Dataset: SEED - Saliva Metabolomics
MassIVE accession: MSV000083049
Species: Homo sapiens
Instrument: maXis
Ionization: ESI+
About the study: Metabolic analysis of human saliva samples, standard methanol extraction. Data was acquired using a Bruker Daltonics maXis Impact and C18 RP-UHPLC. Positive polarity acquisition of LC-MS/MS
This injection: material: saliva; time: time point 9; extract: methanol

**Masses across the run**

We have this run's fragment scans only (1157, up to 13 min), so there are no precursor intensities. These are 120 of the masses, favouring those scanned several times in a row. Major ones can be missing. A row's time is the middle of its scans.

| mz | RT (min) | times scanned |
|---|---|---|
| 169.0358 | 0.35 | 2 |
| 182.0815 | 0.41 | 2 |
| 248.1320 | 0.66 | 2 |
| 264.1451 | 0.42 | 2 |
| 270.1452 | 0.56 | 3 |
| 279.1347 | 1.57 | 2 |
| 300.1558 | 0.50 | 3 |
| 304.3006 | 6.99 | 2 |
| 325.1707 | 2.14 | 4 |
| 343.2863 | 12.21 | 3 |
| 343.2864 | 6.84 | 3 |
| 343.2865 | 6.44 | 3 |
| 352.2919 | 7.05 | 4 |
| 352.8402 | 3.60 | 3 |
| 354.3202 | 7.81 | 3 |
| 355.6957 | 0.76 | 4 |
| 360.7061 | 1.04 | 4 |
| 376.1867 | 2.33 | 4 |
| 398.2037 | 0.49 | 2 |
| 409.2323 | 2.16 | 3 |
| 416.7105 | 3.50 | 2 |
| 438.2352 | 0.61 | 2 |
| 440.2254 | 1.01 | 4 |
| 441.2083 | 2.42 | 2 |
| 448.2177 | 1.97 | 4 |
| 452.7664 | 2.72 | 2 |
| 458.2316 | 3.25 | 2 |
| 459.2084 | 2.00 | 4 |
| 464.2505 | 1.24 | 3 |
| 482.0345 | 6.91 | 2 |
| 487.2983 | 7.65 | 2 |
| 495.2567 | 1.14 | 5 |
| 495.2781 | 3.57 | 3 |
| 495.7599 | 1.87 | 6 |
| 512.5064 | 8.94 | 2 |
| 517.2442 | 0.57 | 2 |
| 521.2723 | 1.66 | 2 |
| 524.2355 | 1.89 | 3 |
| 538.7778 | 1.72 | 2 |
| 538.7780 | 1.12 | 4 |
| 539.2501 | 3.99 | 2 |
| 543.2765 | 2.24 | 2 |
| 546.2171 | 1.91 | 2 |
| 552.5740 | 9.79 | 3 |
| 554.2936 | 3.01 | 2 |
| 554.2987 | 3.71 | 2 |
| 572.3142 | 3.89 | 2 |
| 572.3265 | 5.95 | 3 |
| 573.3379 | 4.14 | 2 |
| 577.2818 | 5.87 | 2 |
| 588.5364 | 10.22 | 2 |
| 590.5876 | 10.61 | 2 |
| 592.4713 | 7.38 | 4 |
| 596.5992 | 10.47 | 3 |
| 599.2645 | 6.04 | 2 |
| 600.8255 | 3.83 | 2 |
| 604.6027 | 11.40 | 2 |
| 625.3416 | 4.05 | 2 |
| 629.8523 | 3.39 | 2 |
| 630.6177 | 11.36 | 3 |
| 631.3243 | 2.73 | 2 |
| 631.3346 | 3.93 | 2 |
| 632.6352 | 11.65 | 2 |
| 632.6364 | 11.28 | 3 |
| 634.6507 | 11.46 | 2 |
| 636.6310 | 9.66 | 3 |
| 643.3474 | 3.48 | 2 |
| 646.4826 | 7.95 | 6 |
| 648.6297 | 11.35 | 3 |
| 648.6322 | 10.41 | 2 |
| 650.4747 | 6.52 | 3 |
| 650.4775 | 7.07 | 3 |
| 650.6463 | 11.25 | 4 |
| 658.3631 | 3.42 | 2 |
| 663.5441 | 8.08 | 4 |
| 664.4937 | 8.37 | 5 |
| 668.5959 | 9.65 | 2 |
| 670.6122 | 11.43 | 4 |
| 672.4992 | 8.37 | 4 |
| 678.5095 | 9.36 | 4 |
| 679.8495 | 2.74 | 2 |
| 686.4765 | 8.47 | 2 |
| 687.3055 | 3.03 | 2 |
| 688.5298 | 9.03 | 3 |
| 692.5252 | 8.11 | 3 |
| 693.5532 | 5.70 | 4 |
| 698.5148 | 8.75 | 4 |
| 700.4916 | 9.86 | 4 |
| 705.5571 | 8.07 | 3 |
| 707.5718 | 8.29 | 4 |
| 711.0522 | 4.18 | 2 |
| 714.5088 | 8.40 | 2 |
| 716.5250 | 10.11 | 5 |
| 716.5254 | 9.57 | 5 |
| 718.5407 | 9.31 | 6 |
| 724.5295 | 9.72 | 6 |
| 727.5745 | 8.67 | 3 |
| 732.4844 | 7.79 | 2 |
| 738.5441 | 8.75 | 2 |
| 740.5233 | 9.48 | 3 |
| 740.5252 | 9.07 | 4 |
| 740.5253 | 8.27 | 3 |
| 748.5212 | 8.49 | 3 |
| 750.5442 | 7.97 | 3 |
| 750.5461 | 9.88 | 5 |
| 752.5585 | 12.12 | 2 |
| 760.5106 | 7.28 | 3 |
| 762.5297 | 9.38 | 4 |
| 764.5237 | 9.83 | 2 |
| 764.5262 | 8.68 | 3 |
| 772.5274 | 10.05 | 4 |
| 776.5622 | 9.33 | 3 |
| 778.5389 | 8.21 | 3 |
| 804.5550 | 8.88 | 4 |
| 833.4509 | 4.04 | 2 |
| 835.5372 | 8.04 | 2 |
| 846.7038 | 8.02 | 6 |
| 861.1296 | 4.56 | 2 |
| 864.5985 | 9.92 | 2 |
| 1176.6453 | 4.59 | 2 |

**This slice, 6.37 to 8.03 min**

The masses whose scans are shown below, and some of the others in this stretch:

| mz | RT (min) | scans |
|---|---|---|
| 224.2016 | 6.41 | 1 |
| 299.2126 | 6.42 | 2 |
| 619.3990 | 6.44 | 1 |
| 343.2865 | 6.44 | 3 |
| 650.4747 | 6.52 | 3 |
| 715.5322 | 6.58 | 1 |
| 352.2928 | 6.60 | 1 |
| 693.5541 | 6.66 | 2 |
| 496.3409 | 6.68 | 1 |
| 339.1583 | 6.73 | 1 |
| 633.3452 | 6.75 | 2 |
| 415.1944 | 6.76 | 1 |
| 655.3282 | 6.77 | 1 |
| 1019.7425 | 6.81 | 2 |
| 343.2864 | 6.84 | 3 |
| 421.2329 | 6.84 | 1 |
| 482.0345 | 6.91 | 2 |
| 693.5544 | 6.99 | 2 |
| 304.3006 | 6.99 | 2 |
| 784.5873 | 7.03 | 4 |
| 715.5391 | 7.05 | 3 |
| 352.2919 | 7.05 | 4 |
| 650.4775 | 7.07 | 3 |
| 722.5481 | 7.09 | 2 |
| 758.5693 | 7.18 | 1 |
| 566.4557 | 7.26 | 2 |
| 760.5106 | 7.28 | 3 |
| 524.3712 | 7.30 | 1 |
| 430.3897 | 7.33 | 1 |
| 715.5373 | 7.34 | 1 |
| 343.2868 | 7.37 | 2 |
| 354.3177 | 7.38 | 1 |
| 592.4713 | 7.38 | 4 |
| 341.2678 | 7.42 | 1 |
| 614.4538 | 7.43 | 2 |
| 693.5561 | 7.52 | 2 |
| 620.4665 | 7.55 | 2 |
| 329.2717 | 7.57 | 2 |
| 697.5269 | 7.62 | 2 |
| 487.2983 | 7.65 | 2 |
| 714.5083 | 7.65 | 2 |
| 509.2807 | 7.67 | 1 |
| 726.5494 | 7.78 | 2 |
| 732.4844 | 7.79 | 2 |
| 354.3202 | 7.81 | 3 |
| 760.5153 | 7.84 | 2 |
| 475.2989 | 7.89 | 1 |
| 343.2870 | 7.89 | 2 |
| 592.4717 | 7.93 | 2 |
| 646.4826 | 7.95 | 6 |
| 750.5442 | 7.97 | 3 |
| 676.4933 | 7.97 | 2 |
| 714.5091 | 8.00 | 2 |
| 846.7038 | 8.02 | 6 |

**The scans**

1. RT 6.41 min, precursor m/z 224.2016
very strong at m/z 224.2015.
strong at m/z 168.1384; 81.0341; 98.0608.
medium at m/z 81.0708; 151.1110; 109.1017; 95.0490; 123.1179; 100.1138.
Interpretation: Likely the lipid FA 10:2 amide of isobutylamine (C14H25NO, [M+H]+). (p = 0.77).
Peaks:
  m/z 224.2015 precursor
  m/z 168.1384 C10H18NO+ loss of C4H8
  m/z 123.1179 C9H15+
  m/z 109.1017 C8H13+
  m/z 98.0608 C5H8NO+
  m/z 95.0490 C6H7O+
  m/z 81.0708 C6H9+
  m/z 81.0341 C5H5O+

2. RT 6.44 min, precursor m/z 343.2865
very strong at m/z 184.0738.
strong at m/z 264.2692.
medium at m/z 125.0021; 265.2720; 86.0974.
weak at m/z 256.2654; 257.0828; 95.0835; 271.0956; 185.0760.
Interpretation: Low-mass fragments fit 86.0974 C5H12N+. Ranked ion formulas (unconfirmed): C21H35N4+, score 0.16.

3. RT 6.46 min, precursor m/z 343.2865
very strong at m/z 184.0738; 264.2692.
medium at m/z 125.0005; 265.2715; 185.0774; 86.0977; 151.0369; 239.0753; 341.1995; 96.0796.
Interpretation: Low-mass fragments fit 86.0977 C5H12N+. Ranked ion formulas (unconfirmed): C21H35N4+, score 0.17.

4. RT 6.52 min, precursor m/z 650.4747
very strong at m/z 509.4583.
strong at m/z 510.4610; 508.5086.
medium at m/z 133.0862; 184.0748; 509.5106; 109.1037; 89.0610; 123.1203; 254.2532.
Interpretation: Best ion formula, uncertain: C34H69NO8P+. (p = 0.90). Class: Glycerophospholipids. This scan alone may not settle the call.
Peaks:
  m/z 509.4583 C32H61O4+
  m/z 508.5086 C33H66NO2+
  m/z 184.0748 C5H15NO4P+

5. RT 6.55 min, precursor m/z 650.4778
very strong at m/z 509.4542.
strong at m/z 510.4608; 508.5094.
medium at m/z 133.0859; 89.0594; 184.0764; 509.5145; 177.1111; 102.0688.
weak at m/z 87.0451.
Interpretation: Ion formula C34H69NO8P+; adduct and structure open. (p = 0.92). Class: Glycerophospholipids.
Peaks:
  m/z 508.5094 C33H66NO2+
  m/z 184.0764 C12H10NO+
  m/z 87.0451 C4H7O2+

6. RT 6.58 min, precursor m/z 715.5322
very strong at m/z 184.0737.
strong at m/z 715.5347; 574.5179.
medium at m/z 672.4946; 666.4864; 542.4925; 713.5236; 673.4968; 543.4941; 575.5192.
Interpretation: Best ion formula, uncertain: C37H77N2NaO7P+. Another ion of the same compound would help confirm this. (p = 0.52).
Peaks:
  m/z 715.5347 precursor
  m/z 672.4946 C35H72NNaO7P+ loss of C2H5N
  m/z 574.5179 C35H69NNaO3+

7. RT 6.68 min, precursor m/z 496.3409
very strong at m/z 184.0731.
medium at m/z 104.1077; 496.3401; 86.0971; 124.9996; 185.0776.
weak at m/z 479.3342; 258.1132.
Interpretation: LPC 16:0, C24H50NO7P, [M+H]+; lysophosphatidylcholine by its class-specific fragments.
Peaks:
  m/z 496.3401 precursor
  m/z 184.0731 C5H15NO4P+
  m/z 124.9996 C2H6O4P+
  m/z 104.1077 C5H14NO+
  m/z 86.0971 C5H12N+

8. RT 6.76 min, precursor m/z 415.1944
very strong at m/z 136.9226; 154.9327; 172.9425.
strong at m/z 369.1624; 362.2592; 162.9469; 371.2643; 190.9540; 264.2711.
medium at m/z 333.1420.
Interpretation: Unassigned.

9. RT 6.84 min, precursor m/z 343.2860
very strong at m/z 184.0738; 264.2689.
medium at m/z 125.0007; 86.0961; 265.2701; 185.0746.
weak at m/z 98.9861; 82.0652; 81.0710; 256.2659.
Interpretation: Low-mass fragments fit 86.0961 C5H12N+. Ranked ion formulas (unconfirmed): C21H35N4+, score 0.27.

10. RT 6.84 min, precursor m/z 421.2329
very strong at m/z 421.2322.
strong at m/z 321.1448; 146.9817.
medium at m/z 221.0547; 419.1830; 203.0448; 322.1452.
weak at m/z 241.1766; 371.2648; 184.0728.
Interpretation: C18H39NaO7P+; most likely C18H39O7P as [M+Na]+. No structure assigned. (p = 0.97). Class: Organic phosphoric acids and derivatives.
Ranked candidates for C18H39O7P [M+Na]+:
  Tri(butoxyethyl)phosphate, CCCCOCCOP(=O)(OCCOCCCC)OCCOCCCC: 0.17
  none of these: 0.83
Peaks:
  m/z 421.2322 precursor
  m/z 321.1448 C12H27NaO6P+
  m/z 241.1766 C12H26NaO3+
  m/z 221.0547 C6H15NaO5P+
  m/z 203.0448 C6H13NaO4P+
  m/z 146.9817 C2H5NaO4P+

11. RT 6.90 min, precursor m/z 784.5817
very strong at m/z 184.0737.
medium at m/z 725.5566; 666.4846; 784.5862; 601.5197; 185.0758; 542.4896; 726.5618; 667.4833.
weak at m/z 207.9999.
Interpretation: C44H83NO8P+; most likely C44H82NO8P as [M+H]+. No structure assigned. (p = 0.76). Class: Glycerophospholipids.
Peaks:
  m/z 784.5862 precursor
  m/z 667.4833 C42H68O4P+
  m/z 666.4846 C38H69NO6P+
  m/z 601.5197 C39H69O4+
  m/z 184.0737 C5H15NO4P+

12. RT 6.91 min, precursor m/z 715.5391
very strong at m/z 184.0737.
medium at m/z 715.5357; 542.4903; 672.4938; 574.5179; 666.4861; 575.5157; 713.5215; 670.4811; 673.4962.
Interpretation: Best ion formula, uncertain: C37H77N2NaO7P+. (p = 0.88). Class: Organic phosphoric acids and derivatives. Another ion of the same compound would help confirm this.
Peaks:
  m/z 715.5357 precursor
  m/z 672.4938 C35H72NNaO7P+ loss of C2H5N
  m/z 670.4811 C35H70NNaO7P+ loss of C2H7N
  m/z 574.5179 C35H69NNaO3+

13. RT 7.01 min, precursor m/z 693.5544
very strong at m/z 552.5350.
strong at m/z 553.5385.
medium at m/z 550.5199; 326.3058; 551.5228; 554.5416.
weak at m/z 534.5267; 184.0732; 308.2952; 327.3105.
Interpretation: Lipid PE-Cer 35:0;O3 (C37H77N2O7P, [M+H]+); chains and positions are not fixed. (p = 0.91).
Peaks:
  m/z 552.5350 C35H70NO3+
  m/z 550.5199 C35H68NO3+
  m/z 534.5267 C35H68NO2+
  m/z 326.3058 C20H40NO2+
  m/z 184.0732 C5H15NO4P+

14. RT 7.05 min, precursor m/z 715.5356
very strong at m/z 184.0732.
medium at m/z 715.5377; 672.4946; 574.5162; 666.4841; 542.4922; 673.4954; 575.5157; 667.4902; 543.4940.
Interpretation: Comes out with scan 13, and the two masses fit one molecule, C37H77N2O7P, as [M+H]+ there and [M+Na]+ here. The ion is then C37H77N2NaO7P+.
Peaks:
  m/z 715.5377 precursor
  m/z 672.4946 C35H72NNaO7P+ loss of C2H5N
  m/z 574.5162 C35H69NNaO3+

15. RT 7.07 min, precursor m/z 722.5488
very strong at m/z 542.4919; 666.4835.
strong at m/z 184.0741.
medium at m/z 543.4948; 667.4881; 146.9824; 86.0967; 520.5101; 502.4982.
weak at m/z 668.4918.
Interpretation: Losses from the precursor: C4H8 to 666.4835. Low-mass fragments fit 86.0967 C5H12N+.

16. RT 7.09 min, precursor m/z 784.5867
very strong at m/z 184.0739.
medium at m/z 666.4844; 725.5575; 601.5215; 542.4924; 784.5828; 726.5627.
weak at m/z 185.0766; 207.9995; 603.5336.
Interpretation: C44H83NO8P+; most likely C44H82NO8P as [M+H]+. No structure assigned. (p = 0.98). Class: Glycerophospholipids.
Peaks:
  m/z 784.5828 precursor
  m/z 666.4844 C38H69NO6P+
  m/z 601.5215 C39H69O4+
  m/z 184.0739 C5H15NO4P+

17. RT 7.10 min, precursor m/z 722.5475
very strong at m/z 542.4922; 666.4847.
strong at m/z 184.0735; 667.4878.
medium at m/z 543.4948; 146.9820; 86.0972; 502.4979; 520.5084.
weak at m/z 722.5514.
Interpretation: Losses from the precursor: C4H8 to 666.4847. Low-mass fragments fit 86.0972 C5H12N+.

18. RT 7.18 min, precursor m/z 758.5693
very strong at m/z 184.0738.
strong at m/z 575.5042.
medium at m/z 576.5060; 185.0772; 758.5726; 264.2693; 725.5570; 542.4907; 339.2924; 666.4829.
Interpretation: phosphatidylcholine; PC 34:2; C42H80NO8P; [M+H]+. Sum composition; the individual chains are not resolved.
Peaks:
  m/z 758.5726 precursor
  m/z 575.5042 C37H67O4+
  m/z 339.2924 C21H39O3+
  m/z 264.2693 C18H34N+
  m/z 184.0738 C5H15NO4P+

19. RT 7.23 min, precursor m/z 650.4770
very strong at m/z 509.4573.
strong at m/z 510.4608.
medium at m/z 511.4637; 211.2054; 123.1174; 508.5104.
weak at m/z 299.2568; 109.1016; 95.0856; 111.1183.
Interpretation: [M+H]+ of PE 29:0, C34H68NO8P (rule-based lipid annotation). Only the total of carbons and double bonds is known.
Peaks:
  m/z 509.4573 C32H61O4+
  m/z 508.5104 C33H66NO2+
  m/z 211.2054 C14H27O+
  m/z 123.1174 C9H15+

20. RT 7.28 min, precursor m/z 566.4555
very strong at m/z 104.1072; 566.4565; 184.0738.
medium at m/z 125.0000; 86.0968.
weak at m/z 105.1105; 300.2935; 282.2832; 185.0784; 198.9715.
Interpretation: Best ion formula, uncertain: C30H65NO6P+. (p = 0.86). Class: Glycerophospholipids.
Peaks:
  m/z 566.4565 precursor
  m/z 184.0738 C5H15NO4P+
  m/z 125.0000 C2H6O4P+
  m/z 104.1072 C5H14NO+
  m/z 86.0968 C5H12N+

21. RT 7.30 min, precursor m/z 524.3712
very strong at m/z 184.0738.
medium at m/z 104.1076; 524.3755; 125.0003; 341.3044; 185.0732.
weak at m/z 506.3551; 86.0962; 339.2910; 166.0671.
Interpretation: Lipid: LPC 18:0 (C26H54NO7P, [M+H]+).
Peaks:
  m/z 524.3755 precursor
  m/z 341.3044 C21H41O3+
  m/z 339.2910 C21H39O3+
  m/z 184.0738 C5H15NO4P+
  m/z 125.0003 C2H6O4P+
  m/z 104.1076 C5H14NO+
  m/z 86.0962 C5H12N+

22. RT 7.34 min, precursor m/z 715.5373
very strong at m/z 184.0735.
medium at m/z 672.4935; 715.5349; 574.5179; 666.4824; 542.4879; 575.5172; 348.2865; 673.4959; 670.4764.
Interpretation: Best ion formula, uncertain: C37H77N2NaO7P+. Another ion of the same compound would help confirm this. (p = 0.86).
Peaks:
  m/z 715.5349 precursor
  m/z 672.4935 C35H72NNaO7P+ loss of C2H5N
  m/z 670.4764 C35H70NNaO7P+ loss of C2H7N
  m/z 574.5179 C35H69NNaO3+
  m/z 348.2865 C20H39NNaO2+

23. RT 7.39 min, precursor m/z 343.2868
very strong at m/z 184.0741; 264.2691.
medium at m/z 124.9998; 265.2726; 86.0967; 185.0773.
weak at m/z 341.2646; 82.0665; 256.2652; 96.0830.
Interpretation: Low-mass fragments fit 86.0967 C5H12N+. Ranked ion formulas (unconfirmed): C21H35N4+, score 0.18.

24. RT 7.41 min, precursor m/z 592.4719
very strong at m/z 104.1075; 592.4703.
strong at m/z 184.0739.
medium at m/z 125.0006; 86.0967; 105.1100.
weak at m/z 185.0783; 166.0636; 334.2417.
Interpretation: [M+H]+ of LPC O-24:1, C32H66NO6P; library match, given at the level the spectrum supports. The chain is known only by its carbons and double bonds. Belongs to ether lysophosphatidylcholine.
Peaks:
  m/z 592.4703 precursor
  m/z 184.0739 C5H15NO4P+
  m/z 166.0636 C5H13NO3P+
  m/z 125.0006 C2H6O4P+
  m/z 104.1075 C5H14NO+
  m/z 86.0967 C5H12N+

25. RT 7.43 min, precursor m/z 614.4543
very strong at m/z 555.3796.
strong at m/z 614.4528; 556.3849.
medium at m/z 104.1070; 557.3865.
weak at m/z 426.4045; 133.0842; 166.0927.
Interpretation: Comes out with scan 24, and together they fit one molecule, C32H66NO6P, as [M+H]+ there and [M+Na]+ here. Likely the lipid LPC O-24:1 (C32H66NO6P, [M+Na]+). Another ion of the same compound would help confirm this. (p = 0.89).
Peaks:
  m/z 614.4528 precursor
  m/z 555.3796 C29H57NaO6P+ loss of C3H9N
  m/z 104.1070 C5H14NO+

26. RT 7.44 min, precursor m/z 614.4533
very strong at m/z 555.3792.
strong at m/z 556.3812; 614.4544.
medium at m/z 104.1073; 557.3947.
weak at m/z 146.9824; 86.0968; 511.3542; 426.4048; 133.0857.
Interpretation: Comes out with scan 24, and together they fit one molecule, C32H66NO6P, as [M+H]+ there and [M+Na]+ here. Likely the lipid LPC O-24:1 (C32H66NO6P, [M+Na]+). Another ion of the same compound would help confirm this. (p = 0.89).
Peaks:
  m/z 614.4544 precursor
  m/z 557.3947 C29H59NaO6P+ loss of C3H7N
  m/z 555.3792 C29H57NaO6P+ loss of C3H9N
  m/z 104.1073 C5H14NO+

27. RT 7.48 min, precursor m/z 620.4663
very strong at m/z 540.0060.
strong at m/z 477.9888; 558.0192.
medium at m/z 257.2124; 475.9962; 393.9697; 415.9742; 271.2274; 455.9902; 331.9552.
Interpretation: Ion formula C33H67NO7P+; adduct and structure open. This scan alone may not settle the call. Some main peaks are unassigned, so the spectrum may be mixed.

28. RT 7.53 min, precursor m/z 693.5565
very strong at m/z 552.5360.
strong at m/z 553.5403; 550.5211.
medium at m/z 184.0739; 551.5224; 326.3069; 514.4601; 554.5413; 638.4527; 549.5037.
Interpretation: Best ion formula, uncertain: C37H78N2O7P+. (p = 0.64).
Peaks:
  m/z 552.5360 C35H70NO3+
  m/z 550.5211 C35H68NO3+
  m/z 326.3069 C20H40NO2+
  m/z 184.0739 C5H15NO4P+

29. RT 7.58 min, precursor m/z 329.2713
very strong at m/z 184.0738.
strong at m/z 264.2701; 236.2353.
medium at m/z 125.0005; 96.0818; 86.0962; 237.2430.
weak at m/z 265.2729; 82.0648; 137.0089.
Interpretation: Low-mass fragments fit 96.0818 C6H10N+, 86.0962 C5H12N+.

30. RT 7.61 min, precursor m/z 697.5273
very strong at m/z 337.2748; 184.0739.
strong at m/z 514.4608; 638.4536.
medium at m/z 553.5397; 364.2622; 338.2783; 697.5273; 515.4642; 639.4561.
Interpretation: Ion formula C37H75N2NaO6P+; adduct and structure open. (p = 0.92).
Peaks:
  m/z 697.5273 precursor
  m/z 638.4536 C34H66NNaO6P+ loss of C3H9N

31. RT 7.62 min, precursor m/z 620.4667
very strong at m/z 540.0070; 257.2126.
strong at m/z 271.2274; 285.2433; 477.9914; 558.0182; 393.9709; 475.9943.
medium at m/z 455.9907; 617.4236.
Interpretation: Ion formula C33H67NO7P+; adduct and structure open. Some main peaks are unassigned, so the spectrum may be mixed.

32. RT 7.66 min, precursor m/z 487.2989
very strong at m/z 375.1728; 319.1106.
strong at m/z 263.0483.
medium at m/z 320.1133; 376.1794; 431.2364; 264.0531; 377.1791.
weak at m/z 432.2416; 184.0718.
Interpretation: [M+H]+ of C29H43O4P; best candidate, uncertain: CC(C)(C)c1cc2c(c(C(C)(C)C)c1)OP(=O)(O)Oc1c(cc(C(C)(C)C)cc1C(C)(C)C)C2. (p = 0.58). Class: Organic phosphoric acids and derivatives.
Ranked candidates for C29H43O4P [M+H]+:
  CC(C)(C)c1cc2c(c(C(C)(C)C)c1)OP(=O)(O)Oc1c(cc(C(C)(C)C)cc1C(C)(C)C)C2: 0.58
  none of these: 0.42
Peaks:
  m/z 431.2364 C25H36O4P+ loss of C4H8
  m/z 376.1794 C21H29O4P+•
  m/z 375.1728 C21H28O4P+
  m/z 319.1106 C17H20O4P+

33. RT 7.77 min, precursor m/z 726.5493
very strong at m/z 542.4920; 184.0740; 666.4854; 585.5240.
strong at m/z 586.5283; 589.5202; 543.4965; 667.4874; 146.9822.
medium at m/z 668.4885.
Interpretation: Unknown.

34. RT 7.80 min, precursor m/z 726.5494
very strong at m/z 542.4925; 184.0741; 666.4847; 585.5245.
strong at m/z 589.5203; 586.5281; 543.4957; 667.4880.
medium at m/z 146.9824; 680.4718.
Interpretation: No annotation.

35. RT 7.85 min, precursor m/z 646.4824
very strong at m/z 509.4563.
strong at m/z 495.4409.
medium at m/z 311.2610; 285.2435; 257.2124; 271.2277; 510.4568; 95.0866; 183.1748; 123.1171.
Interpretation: Best ion formula, uncertain: C35H69NO7P+. (p = 0.54).
Peaks:
  m/z 509.4563 C32H61O4+
  m/z 495.4409 C31H59O4+
  m/z 311.2610 C19H35O3+
  m/z 285.2435 C17H33O3+
  m/z 271.2277 C16H31O3+
  m/z 257.2124 C15H29O3+
  m/z 183.1748 C12H23O+
  m/z 123.1171 C9H15+
  m/z 95.0866 C7H11+

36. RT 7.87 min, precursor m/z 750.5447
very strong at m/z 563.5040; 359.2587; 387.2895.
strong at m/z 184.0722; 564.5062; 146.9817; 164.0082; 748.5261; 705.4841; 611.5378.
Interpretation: Best ion formula, uncertain: C43H77NO7P+. (p = 0.59). Class: Glycerophospholipids.
Peaks:
  m/z 705.4841 C41H70O7P+ loss of C2H7N
  m/z 563.5040 C36H67O4+
  m/z 387.2895 C25H39O3+
  m/z 359.2587 C23H35O3+

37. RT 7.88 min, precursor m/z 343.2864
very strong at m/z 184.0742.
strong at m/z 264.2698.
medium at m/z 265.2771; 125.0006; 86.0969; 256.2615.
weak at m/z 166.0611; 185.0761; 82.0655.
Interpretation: Ranked ion formulas (unconfirmed): C21H35N4+, score 0.54. Assuming C21H35N4+: peaks explained: 86.0969 C5H12N+, 82.0655 C5H8N+.

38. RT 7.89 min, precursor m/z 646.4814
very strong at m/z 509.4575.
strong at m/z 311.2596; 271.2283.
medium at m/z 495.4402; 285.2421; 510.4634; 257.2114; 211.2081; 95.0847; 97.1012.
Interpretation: Best ion formula, uncertain: C35H69NO7P+. (p = 0.54).
Peaks:
  m/z 509.4575 C32H61O4+
  m/z 495.4402 C31H59O4+
  m/z 311.2596 C19H35O3+
  m/z 285.2421 C17H33O3+
  m/z 271.2283 C16H31O3+
  m/z 257.2114 C15H29O3+
  m/z 97.1012 C7H13+

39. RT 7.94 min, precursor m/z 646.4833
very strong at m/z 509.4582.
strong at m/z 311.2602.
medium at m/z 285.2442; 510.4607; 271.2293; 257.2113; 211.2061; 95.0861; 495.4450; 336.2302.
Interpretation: Best ion formula, uncertain: C35H69NO7P+. (p = 0.54). Class: Glycerophospholipids.
Peaks:
  m/z 509.4582 C32H61O4+
  m/z 336.2302 C16H35NO4P+
  m/z 311.2602 C19H35O3+
  m/z 285.2442 C17H33O3+
  m/z 271.2293 C16H31O3+
  m/z 257.2113 C15H29O3+
  m/z 211.2061 C14H27O+
  m/z 95.0861 C7H11+

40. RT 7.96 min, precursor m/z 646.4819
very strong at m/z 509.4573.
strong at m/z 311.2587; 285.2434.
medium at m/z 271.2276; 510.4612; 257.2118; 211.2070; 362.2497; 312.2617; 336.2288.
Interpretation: Best ion formula, uncertain: C35H69NO7P+. (p = 0.54).
Peaks:
  m/z 509.4573 C32H61O4+
  m/z 336.2288 C16H35NO4P+
  m/z 311.2587 C19H35O3+
  m/z 285.2434 C17H33O3+
  m/z 271.2276 C16H31O3+
  m/z 257.2118 C15H29O3+
  m/z 211.2070 C14H27O+

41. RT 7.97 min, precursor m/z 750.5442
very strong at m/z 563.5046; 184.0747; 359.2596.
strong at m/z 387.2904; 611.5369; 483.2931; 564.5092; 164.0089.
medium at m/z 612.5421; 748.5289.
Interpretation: Best ion formula, uncertain: C43H77NO7P+. (p = 0.70). Class: Glycerophospholipids.
Peaks:
  m/z 563.5046 C36H67O4+
  m/z 387.2904 C25H39O3+
  m/z 359.2596 C23H35O3+
  m/z 184.0747 C5H15NO4P+

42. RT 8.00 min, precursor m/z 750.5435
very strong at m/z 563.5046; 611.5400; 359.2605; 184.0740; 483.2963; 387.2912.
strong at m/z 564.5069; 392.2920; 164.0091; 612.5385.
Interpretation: Best ion formula, uncertain: C43H77NO7P+. (p = 0.59). Class: Glycerophospholipids.
Peaks:
  m/z 612.5385 C40H70NO3+
  m/z 611.5400 C41H71O3+
  m/z 563.5046 C36H67O4+
  m/z 392.2920 C20H43NO4P+
  m/z 387.2912 C25H39O3+
  m/z 359.2605 C23H35O3+
  m/z 184.0740 C5H15NO4P+

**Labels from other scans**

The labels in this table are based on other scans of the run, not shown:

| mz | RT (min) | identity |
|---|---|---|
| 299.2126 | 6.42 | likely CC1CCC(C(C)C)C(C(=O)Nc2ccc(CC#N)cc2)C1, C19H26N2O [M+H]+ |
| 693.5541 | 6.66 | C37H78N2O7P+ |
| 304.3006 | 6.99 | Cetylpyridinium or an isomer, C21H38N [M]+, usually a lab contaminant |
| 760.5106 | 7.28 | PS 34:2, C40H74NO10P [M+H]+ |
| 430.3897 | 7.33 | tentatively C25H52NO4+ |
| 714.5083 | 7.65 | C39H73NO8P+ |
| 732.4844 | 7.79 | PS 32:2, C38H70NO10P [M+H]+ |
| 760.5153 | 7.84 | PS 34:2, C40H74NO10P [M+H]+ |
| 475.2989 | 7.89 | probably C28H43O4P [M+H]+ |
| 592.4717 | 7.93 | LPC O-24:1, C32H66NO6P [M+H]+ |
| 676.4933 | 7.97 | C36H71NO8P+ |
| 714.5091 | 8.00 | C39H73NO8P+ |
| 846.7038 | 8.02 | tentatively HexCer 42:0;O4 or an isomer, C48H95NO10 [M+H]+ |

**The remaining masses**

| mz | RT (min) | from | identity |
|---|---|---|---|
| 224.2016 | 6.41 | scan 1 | likely FA 10:2 amide of isobutylamine, C14H25NO [M+H]+ |
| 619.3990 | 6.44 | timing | probably [2M+Na]+ of the molecule that gives 299.2126 (likely CC1CCC(C(C)C)C(C(=O)Nc2ccc(CC#N)cc2)C1) |
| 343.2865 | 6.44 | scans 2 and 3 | no label |
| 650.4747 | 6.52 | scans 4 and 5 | tentatively C34H69NO8P+ |
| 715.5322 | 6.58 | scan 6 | tentatively C37H77N2NaO7P+ |
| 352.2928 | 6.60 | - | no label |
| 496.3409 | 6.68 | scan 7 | LPC 16:0, C24H50NO7P [M+H]+ |
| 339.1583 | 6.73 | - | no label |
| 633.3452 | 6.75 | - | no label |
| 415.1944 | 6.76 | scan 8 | no label |
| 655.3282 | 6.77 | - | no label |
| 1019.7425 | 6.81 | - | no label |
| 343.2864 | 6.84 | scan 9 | no label |
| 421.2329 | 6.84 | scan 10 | probably C18H39O7P [M+Na]+ |
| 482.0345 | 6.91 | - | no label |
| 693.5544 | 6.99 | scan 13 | PE-Cer 35:0;O3, C37H77N2O7P [M+H]+ |
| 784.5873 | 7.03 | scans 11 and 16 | probably C44H82NO8P [M+H]+ |
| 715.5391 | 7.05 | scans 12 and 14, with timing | probably [M+Na]+ of the molecule that gives 693.5544 (PE-Cer 35:0;O3) |
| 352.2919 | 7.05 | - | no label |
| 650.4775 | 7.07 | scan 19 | PE 29:0, C34H68NO8P [M+H]+ |
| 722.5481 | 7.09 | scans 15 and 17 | no label |
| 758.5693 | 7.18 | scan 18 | PC 34:2, C42H80NO8P [M+H]+ |
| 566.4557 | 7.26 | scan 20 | tentatively C30H65NO6P+ |
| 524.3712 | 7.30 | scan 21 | LPC 18:0, C26H54NO7P [M+H]+ |
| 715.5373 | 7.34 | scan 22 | tentatively C37H77N2NaO7P+ |
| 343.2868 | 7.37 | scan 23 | no label |
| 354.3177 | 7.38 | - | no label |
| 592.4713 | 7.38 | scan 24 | putatively LPC O-24:1, C32H66NO6P [M+H]+ |
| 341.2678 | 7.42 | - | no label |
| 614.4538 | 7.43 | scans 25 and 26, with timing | probably [M+Na]+ of the molecule that gives 592.4713 (putatively LPC O-24:1) |
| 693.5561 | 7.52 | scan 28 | tentatively C37H78N2O7P+ |
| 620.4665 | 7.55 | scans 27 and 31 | probably C33H67NO7P+ (the spectrum may be mixed) |
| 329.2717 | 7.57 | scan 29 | no label |
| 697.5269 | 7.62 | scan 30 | C37H75N2NaO6P+ |
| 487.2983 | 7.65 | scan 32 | tentatively CC(C)(C)c1cc2c(c(C(C)(C)C)c1)OP(=O)(O)Oc1c(cc(C(C)(C)C)cc1C(C)(C)C)C2, C29H43O4P [M+H]+, usually a lab contaminant |
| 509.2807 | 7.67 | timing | probably [M+Na]+ of the molecule that gives 487.2983 (C29H43O4P), usually a lab contaminant |
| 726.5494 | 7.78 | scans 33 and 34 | no label |
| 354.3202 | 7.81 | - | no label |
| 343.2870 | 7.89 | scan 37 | no label |
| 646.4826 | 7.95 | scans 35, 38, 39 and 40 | tentatively C35H69NO7P+ |
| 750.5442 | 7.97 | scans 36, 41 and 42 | tentatively C43H77NO7P+ |

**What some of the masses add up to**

- At 6.42 min, 2 masses probably come from one molecule, likely CC1CCC(C(C)C)C(C(=O)Nc2ccc(CC#N)cc2)C1 (C19H26N2O): 299.2126 [M+H]+ and 619.3990 [2M+Na]+.
- At 6.99 min, 2 masses probably come from one molecule, PE-Cer 35:0;O3 (C37H77N2O7P): 693.5544 [M+H]+ and 715.5391 [M+Na]+.
- At 7.38 min, 2 masses probably come from one molecule, putatively LPC O-24:1 (C32H66NO6P): 592.4713 [M+H]+ and 614.4538 [M+Na]+.
- At 7.65 min, 2 masses probably come from one molecule, tentatively CC(C)(C)c1cc2c(c(C(C)(C)C)c1)OP(=O)(O)Oc1c(cc(C(C)(C)C)cc1C(C)(C)C)C2 (C29H43O4P), usually a lab contaminant: 487.2983 [M+H]+ and 509.2807 [M+Na]+.